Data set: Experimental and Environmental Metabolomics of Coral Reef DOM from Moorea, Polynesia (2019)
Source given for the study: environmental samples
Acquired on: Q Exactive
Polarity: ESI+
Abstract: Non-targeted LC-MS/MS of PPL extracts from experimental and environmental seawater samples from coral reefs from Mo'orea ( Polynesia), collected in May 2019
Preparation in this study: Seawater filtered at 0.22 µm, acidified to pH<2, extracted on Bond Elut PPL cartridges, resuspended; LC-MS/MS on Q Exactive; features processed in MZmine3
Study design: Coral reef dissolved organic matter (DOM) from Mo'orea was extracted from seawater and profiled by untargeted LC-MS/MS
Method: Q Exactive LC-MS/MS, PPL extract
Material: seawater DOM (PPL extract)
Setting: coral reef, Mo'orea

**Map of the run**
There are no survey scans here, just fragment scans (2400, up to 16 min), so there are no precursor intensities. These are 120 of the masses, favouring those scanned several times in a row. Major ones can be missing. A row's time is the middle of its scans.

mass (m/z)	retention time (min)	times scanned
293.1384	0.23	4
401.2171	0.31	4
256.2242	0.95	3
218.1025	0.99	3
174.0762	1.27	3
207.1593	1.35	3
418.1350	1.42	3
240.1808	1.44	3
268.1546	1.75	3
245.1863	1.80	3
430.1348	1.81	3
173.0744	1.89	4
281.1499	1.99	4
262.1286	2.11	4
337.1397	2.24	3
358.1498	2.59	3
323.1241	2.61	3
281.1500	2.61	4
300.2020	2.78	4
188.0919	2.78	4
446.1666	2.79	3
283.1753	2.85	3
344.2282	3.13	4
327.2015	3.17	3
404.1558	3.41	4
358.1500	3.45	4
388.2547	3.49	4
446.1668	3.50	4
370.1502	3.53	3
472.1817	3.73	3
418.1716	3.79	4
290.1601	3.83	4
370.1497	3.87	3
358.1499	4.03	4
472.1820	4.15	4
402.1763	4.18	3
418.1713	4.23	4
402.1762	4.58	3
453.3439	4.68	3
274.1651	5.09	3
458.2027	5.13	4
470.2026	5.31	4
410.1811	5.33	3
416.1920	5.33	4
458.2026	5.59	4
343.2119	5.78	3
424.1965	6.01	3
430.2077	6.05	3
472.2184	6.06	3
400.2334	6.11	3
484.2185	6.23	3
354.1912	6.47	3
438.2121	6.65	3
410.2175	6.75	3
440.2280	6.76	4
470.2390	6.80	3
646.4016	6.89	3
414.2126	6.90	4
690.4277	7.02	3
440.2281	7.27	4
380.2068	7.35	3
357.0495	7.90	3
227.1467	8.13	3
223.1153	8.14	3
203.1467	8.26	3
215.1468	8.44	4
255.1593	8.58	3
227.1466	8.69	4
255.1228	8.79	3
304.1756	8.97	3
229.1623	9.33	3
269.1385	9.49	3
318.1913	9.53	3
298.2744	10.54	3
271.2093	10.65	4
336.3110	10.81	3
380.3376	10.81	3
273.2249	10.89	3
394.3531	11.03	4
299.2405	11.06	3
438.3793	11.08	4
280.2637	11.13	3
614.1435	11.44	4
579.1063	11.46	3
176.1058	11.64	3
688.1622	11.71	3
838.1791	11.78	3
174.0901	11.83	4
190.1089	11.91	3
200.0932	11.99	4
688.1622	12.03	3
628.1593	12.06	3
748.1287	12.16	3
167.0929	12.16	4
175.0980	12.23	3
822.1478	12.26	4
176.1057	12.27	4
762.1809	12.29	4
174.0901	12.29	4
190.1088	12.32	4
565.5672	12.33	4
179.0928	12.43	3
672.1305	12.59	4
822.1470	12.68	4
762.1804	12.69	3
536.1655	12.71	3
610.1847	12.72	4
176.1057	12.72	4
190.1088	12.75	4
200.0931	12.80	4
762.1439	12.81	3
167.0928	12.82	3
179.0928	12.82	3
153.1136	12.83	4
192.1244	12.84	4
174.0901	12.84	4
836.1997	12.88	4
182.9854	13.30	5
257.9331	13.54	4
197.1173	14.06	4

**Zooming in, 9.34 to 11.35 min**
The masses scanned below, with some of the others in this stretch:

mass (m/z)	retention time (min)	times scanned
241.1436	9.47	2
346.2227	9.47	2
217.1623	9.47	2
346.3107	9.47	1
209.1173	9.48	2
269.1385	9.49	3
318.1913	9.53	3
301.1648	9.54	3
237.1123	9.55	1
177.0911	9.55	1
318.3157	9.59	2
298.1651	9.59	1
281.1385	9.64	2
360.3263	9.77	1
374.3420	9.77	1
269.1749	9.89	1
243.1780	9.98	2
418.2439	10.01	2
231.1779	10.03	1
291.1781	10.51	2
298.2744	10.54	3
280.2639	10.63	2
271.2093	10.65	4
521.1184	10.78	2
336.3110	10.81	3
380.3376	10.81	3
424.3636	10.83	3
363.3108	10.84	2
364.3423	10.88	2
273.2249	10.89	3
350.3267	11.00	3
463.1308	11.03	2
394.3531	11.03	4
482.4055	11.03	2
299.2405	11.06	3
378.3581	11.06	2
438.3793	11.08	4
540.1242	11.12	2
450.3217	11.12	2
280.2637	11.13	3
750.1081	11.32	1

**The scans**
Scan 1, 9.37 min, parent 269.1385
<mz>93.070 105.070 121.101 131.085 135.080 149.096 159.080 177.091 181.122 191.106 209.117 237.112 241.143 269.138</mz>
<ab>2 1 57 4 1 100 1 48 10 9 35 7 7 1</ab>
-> The ion is C14H21O5+.
Annotated peaks:
121.101 C9H13+
149.096 C10H13O+
177.091 C11H13O2+ loss of C3H8O3
181.122 C11H17O2+ loss of C3H4O3
191.106 C12H15O2+ loss of C2H6O3
209.117 C12H17O3+ loss of C2H4O2
237.112 C13H17O4+ loss of CH4O
241.143 C13H21O4+ loss of CO
269.138 C14H21O5+ precursor

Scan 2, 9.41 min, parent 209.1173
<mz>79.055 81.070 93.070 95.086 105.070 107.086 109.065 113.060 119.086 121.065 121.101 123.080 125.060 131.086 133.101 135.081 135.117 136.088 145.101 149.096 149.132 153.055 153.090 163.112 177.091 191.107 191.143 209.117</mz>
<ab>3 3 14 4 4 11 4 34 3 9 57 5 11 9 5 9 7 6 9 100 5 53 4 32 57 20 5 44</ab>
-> The ion is C12H17O3+.
Annotated peaks:
93.070 C7H9+
105.070 C8H9+
107.086 C8H11+
113.060 C6H9O2+ loss of C6H8O
121.065 C8H9O+ loss of C4H8O2
121.101 C9H13+ loss of C3H4O3
123.080 C8H11O+ loss of C4H6O2
125.060 C7H9O2+ loss of C5H8O
131.086 C10H11+ loss of C2H6O3
133.101 C10H13+ loss of C2H4O3
135.081 C9H11O+ loss of C3H6O2
135.117 C10H15+ loss of C2H2O3
145.101 C11H13+ loss of CH2O2 + H2O
149.096 C10H13O+ loss of C2H4O2
153.055 C8H9O3+ loss of C4H8
153.090 C9H13O2+ loss of C3H4O
163.112 C11H15O+ loss of CH2O2
177.091 C11H13O2+ loss of CH4O
191.107 C12H15O2+ loss of H2O
209.117 C12H17O3+ precursor

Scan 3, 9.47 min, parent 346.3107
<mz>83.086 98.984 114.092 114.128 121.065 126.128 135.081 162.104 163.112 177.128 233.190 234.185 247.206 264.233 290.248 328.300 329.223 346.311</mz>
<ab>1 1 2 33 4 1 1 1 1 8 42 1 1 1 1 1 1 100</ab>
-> C23H40NO+; most likely C23H39NO as [M+H]+. No structure assigned.
Annotated peaks:
114.092 C6H12NO+
114.128 C7H16N+
121.065 C8H9O+
177.128 C12H17O+
233.190 C16H25O+
346.311 C23H40NO+ precursor

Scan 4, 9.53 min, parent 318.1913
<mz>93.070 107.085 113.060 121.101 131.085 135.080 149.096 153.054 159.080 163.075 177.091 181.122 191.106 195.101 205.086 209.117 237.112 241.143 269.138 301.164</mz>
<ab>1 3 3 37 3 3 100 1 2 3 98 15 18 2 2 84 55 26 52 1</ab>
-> C15H28NO6+; most likely C15H24O6 as [M+NH4]+. No structure assigned.
Annotated peaks:
121.101 C9H13+
149.096 C10H13O+
181.122 C11H17O2+
191.106 C12H15O2+
209.117 C12H17O3+
237.112 C13H17O4+
241.143 C13H21O4+ loss of C2H7NO2
269.138 C14H21O5+

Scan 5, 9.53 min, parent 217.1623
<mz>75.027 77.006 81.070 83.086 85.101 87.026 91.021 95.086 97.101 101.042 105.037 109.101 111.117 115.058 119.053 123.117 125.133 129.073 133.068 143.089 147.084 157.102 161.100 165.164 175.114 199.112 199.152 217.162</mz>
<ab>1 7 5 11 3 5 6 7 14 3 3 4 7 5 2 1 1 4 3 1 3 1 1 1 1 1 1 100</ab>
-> C12H25OS+; most likely C12H24OS as [M+H]+. No structure assigned.
Annotated peaks:
77.006 C2H5OS+
81.070 C6H9+
83.086 C6H11+
85.101 C6H13+
87.026 C4H7S+
91.021 C3H7OS+
95.086 C7H11+
97.101 C7H13+
101.042 C5H9S+
105.037 C4H9OS+
109.101 C8H13+
111.117 C8H15+
115.058 C6H11S+
119.053 C5H11OS+ loss of C7H14
123.117 C9H15+
125.133 C9H17+ loss of C3H8OS
129.073 C7H13S+ loss of C5H12O
133.068 C6H13OS+ loss of C6H12
143.089 C8H15S+ loss of C4H10O
147.084 C7H15OS+ loss of C5H10
161.100 C8H17OS+ loss of C4H8
199.152 C12H23S+ loss of H2O
217.162 C12H25OS+ precursor

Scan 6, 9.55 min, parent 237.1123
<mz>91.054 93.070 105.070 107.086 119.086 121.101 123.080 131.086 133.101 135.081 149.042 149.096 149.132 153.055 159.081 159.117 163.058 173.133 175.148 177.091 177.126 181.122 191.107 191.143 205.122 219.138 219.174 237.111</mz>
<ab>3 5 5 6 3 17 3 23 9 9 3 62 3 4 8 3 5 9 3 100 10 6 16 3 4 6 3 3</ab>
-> The ion is C13H17O4+.
Annotated peaks:
93.070 C7H9+
105.070 C8H9+
107.086 C8H11+
121.101 C9H13+
131.086 C10H11+
133.101 C10H13+
135.081 C9H11O+
149.096 C10H13O+ loss of C3H4O3
159.081 C11H11O+ loss of C2H6O3
177.091 C11H13O2+ loss of C2H4O2
181.122 C11H17O2+ loss of C2O2
191.107 C12H15O2+ loss of CH2O2
237.111 C13H17O4+ precursor

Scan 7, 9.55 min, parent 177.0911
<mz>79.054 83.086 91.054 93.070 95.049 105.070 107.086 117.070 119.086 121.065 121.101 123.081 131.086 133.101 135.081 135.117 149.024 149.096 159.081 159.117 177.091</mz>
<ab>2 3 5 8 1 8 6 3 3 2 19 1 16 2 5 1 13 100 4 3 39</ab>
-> The ion is C11H13O2+.
Annotated peaks:
91.054 C7H7+ loss of C4H6O2
93.070 C7H9+ loss of C4H4O2
105.070 C8H9+ loss of C3H4O2
107.086 C8H11+ loss of C3H2O2
121.101 C9H13+ loss of C2O2
131.086 C10H11+ loss of CH2O2
135.081 C9H11O+ loss of C2H2O
149.096 C10H13O+ loss of CO
177.091 C11H13O2+ precursor

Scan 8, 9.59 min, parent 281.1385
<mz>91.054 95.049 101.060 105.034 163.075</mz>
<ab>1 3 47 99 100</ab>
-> C15H21O5+; most likely C15H20O5 as [M+H]+. No structure assigned. Class: Benzene and substituted derivatives.
Annotated peaks:
101.060 C5H9O2+
105.034 C7H5O+
163.075 C10H11O2+

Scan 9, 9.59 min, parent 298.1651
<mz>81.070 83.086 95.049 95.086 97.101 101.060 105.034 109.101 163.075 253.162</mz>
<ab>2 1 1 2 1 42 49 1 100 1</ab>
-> Elutes with scan 8, and together they fit one molecule, C15H20O5, as [M+H]+ there and [M+NH4]+ here. So this ion is probably C15H24NO5+.
Annotated peaks:
101.060 C5H9O2+
105.034 C7H5O+
163.075 C10H11O2+

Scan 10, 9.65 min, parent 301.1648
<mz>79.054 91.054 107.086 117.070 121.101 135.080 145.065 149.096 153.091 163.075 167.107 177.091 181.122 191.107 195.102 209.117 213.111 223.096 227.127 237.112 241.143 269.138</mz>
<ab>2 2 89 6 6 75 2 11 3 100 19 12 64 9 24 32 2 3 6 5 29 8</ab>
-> Comes out with scan 4, and the two masses fit one molecule, C15H24O6, as [M+NH4]+ there and [M+H]+ here. So this ion is probably C15H25O6+.
Annotated peaks:
107.086 C8H11+
117.070 C9H9+
121.101 C9H13+
135.080 C9H11O+
149.096 C10H13O+
163.075 C10H11O2+
167.107 C10H15O2+
181.122 C11H17O2+
191.107 C12H15O2+
195.102 C11H15O3+
209.117 C12H17O3+ loss of C3H8O3
227.127 C12H19O4+ loss of C3H6O2
237.112 C13H17O4+
241.143 C13H21O4+ loss of C2H4O2
269.138 C14H21O5+ loss of CH4O

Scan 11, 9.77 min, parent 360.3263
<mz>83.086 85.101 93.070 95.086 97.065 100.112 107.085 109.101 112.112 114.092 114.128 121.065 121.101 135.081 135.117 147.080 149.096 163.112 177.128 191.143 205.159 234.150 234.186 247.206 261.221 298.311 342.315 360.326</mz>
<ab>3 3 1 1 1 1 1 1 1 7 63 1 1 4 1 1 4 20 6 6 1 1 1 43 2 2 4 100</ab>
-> C24H42NO+; most likely C24H41NO as [M+H]+. No structure assigned.
Annotated peaks:
83.086 C6H11+
85.101 C6H13+
114.092 C6H12NO+
114.128 C7H16N+
135.081 C9H11O+
149.096 C10H13O+
163.112 C11H15O+
177.128 C12H17O+
191.143 C13H19O+
247.206 C17H27O+
342.315 C24H40N+ loss of H2O
360.326 C24H42NO+ precursor

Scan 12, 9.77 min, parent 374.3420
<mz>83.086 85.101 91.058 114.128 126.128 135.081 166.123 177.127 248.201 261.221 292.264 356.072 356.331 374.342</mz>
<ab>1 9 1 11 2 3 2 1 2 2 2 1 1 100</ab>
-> C25H44NO+; most likely C25H43NO as [M+H]+. No structure assigned.
Annotated peaks:
83.086 C6H11+
85.101 C6H13+
114.128 C7H16N+
126.128 C8H16N+
135.081 C9H11O+
166.123 C10H16NO+
177.127 C12H17O+
248.201 C16H26NO+
261.221 C18H29O+
292.264 C19H34NO+ loss of C6H10
356.331 C25H42N+ loss of H2O
374.342 C25H44NO+ precursor

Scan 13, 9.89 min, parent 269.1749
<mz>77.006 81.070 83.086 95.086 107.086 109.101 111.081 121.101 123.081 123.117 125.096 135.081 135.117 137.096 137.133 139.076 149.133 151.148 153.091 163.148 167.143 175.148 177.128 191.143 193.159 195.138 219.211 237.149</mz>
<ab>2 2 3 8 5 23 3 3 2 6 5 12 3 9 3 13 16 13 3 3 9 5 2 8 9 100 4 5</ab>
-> C15H25O4+; most likely C15H24O4 as [M+H]+. No structure assigned.
Annotated peaks:
95.086 C7H11+
107.086 C8H11+
109.101 C8H13+
123.117 C9H15+
125.096 C8H13O+
135.081 C9H11O+
137.096 C9H13O+
139.076 C8H11O2+
149.133 C11H17+
151.148 C11H19+
167.143 C11H19O+
175.148 C13H19+ loss of C2H6O4
191.143 C13H19O+ loss of C2H6O3
193.159 C13H21O+ loss of C2H4O3
195.138 C12H19O2+ loss of C3H6O2
237.149 C14H21O3+ loss of CH4O

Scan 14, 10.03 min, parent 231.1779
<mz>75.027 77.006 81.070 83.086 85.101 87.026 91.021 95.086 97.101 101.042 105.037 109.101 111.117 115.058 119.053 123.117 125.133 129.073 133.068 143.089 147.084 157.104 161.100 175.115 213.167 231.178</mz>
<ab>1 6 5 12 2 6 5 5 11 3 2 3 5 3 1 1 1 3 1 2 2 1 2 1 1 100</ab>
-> C13H27OS+; most likely C13H26OS as [M+H]+. No structure assigned.
Annotated peaks:
75.027 C3H7S+
77.006 C2H5OS+
81.070 C6H9+
83.086 C6H11+
85.101 C6H13+
87.026 C4H7S+
91.021 C3H7OS+
95.086 C7H11+
97.101 C7H13+
101.042 C5H9S+
105.037 C4H9OS+
109.101 C8H13+
111.117 C8H15+
115.058 C6H11S+
119.053 C5H11OS+
123.117 C9H15+
125.133 C9H17+
129.073 C7H13S+
133.068 C6H13OS+ loss of C7H14
143.089 C8H15S+ loss of C5H12O
147.084 C7H15OS+ loss of C6H12
157.104 C9H17S+ loss of C4H10O
161.100 C8H17OS+ loss of C5H10
175.115 C9H19OS+ loss of C4H8
213.167 C13H25S+ loss of H2O
231.178 C13H27OS+ precursor

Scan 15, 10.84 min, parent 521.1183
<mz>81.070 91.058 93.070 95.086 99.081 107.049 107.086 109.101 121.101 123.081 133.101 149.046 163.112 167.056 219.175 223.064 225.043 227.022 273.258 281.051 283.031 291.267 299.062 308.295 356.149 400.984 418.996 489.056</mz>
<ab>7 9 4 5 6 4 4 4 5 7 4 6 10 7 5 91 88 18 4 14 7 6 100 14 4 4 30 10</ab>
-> Low-mass fragments fit 167.056 C6H7N4O2+, 163.112 C11H15O+, 149.046 C6H5N4O+, 123.081 C8H11O+, 99.081 C6H11O+, 95.086 C7H11+, 81.070 C6H9+.

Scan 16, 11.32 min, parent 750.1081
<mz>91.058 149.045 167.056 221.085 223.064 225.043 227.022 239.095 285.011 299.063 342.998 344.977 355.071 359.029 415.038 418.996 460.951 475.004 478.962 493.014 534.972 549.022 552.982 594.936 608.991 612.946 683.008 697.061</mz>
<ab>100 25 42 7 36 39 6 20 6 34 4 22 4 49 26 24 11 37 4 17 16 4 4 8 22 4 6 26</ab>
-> Reads as siloxane background ion.

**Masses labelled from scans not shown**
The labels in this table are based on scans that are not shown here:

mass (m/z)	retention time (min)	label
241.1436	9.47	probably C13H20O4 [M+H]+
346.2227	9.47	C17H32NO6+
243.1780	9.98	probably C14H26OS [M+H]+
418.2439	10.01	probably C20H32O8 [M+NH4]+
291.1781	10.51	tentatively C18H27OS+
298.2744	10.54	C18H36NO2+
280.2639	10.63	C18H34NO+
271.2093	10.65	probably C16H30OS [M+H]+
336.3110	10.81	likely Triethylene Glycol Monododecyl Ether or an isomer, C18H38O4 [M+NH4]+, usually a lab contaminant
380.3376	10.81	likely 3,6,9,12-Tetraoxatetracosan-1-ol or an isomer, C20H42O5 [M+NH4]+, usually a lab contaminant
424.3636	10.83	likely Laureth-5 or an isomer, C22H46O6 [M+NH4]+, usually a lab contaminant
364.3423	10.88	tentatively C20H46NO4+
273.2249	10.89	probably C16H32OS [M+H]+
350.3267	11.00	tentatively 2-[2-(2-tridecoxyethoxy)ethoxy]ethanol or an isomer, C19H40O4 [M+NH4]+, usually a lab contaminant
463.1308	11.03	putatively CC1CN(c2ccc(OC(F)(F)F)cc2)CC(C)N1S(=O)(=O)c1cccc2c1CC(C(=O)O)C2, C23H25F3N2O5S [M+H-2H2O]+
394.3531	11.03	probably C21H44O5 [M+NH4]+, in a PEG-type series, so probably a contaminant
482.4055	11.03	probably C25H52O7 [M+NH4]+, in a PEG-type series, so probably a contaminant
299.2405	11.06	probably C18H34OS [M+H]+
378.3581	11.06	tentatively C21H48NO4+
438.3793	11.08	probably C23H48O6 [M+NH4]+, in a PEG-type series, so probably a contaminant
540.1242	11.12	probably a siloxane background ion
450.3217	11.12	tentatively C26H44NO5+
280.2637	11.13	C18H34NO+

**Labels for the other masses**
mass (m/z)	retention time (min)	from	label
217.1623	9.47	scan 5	probably C12H24OS [M+H]+
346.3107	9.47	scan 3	probably C23H39NO [M+H]+
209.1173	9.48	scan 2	C12H17O3+
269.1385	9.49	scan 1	C14H21O5+
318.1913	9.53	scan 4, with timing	probably [M+NH4]+ of the molecule that gives 301.1648 (C15H24O6)
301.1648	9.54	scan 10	probably C15H24O6 [M+H]+
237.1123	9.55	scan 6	C13H17O4+
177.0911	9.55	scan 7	C11H13O2+
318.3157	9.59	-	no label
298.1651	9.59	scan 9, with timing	probably [M+NH4]+ of the molecule that gives 281.1385 (C15H20O5)
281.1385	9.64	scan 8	probably C15H20O5 [M+H]+
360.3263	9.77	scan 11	probably C24H41NO [M+H]+
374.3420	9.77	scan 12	probably C25H43NO [M+H]+
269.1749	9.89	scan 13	probably C15H24O4 [M+H]+
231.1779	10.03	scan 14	probably C13H26OS [M+H]+
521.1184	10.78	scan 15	no label
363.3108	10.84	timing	probably [M+H]+ of the molecule that gives 380.3376 (likely 3,6,9,12-Tetraoxatetracosan-1-ol or an isomer), usually a lab contaminant
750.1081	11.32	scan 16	probably a siloxane background ion

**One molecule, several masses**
- At 9.54 min, 2 masses probably come from one molecule, C15H24O6: 301.1648 [M+H]+ and 318.1913 [M+NH4]+.
- At 9.64 min, 2 masses probably come from one molecule, C15H20O5: 281.1385 [M+H]+ and 298.1651 [M+NH4]+.
- At 10.81 min, 2 masses probably come from one molecule, likely 3,6,9,12-Tetraoxatetracosan-1-ol or an isomer (C20H42O5), usually a lab contaminant: 380.3376 [M+NH4]+ and 363.3108 [M+H]+.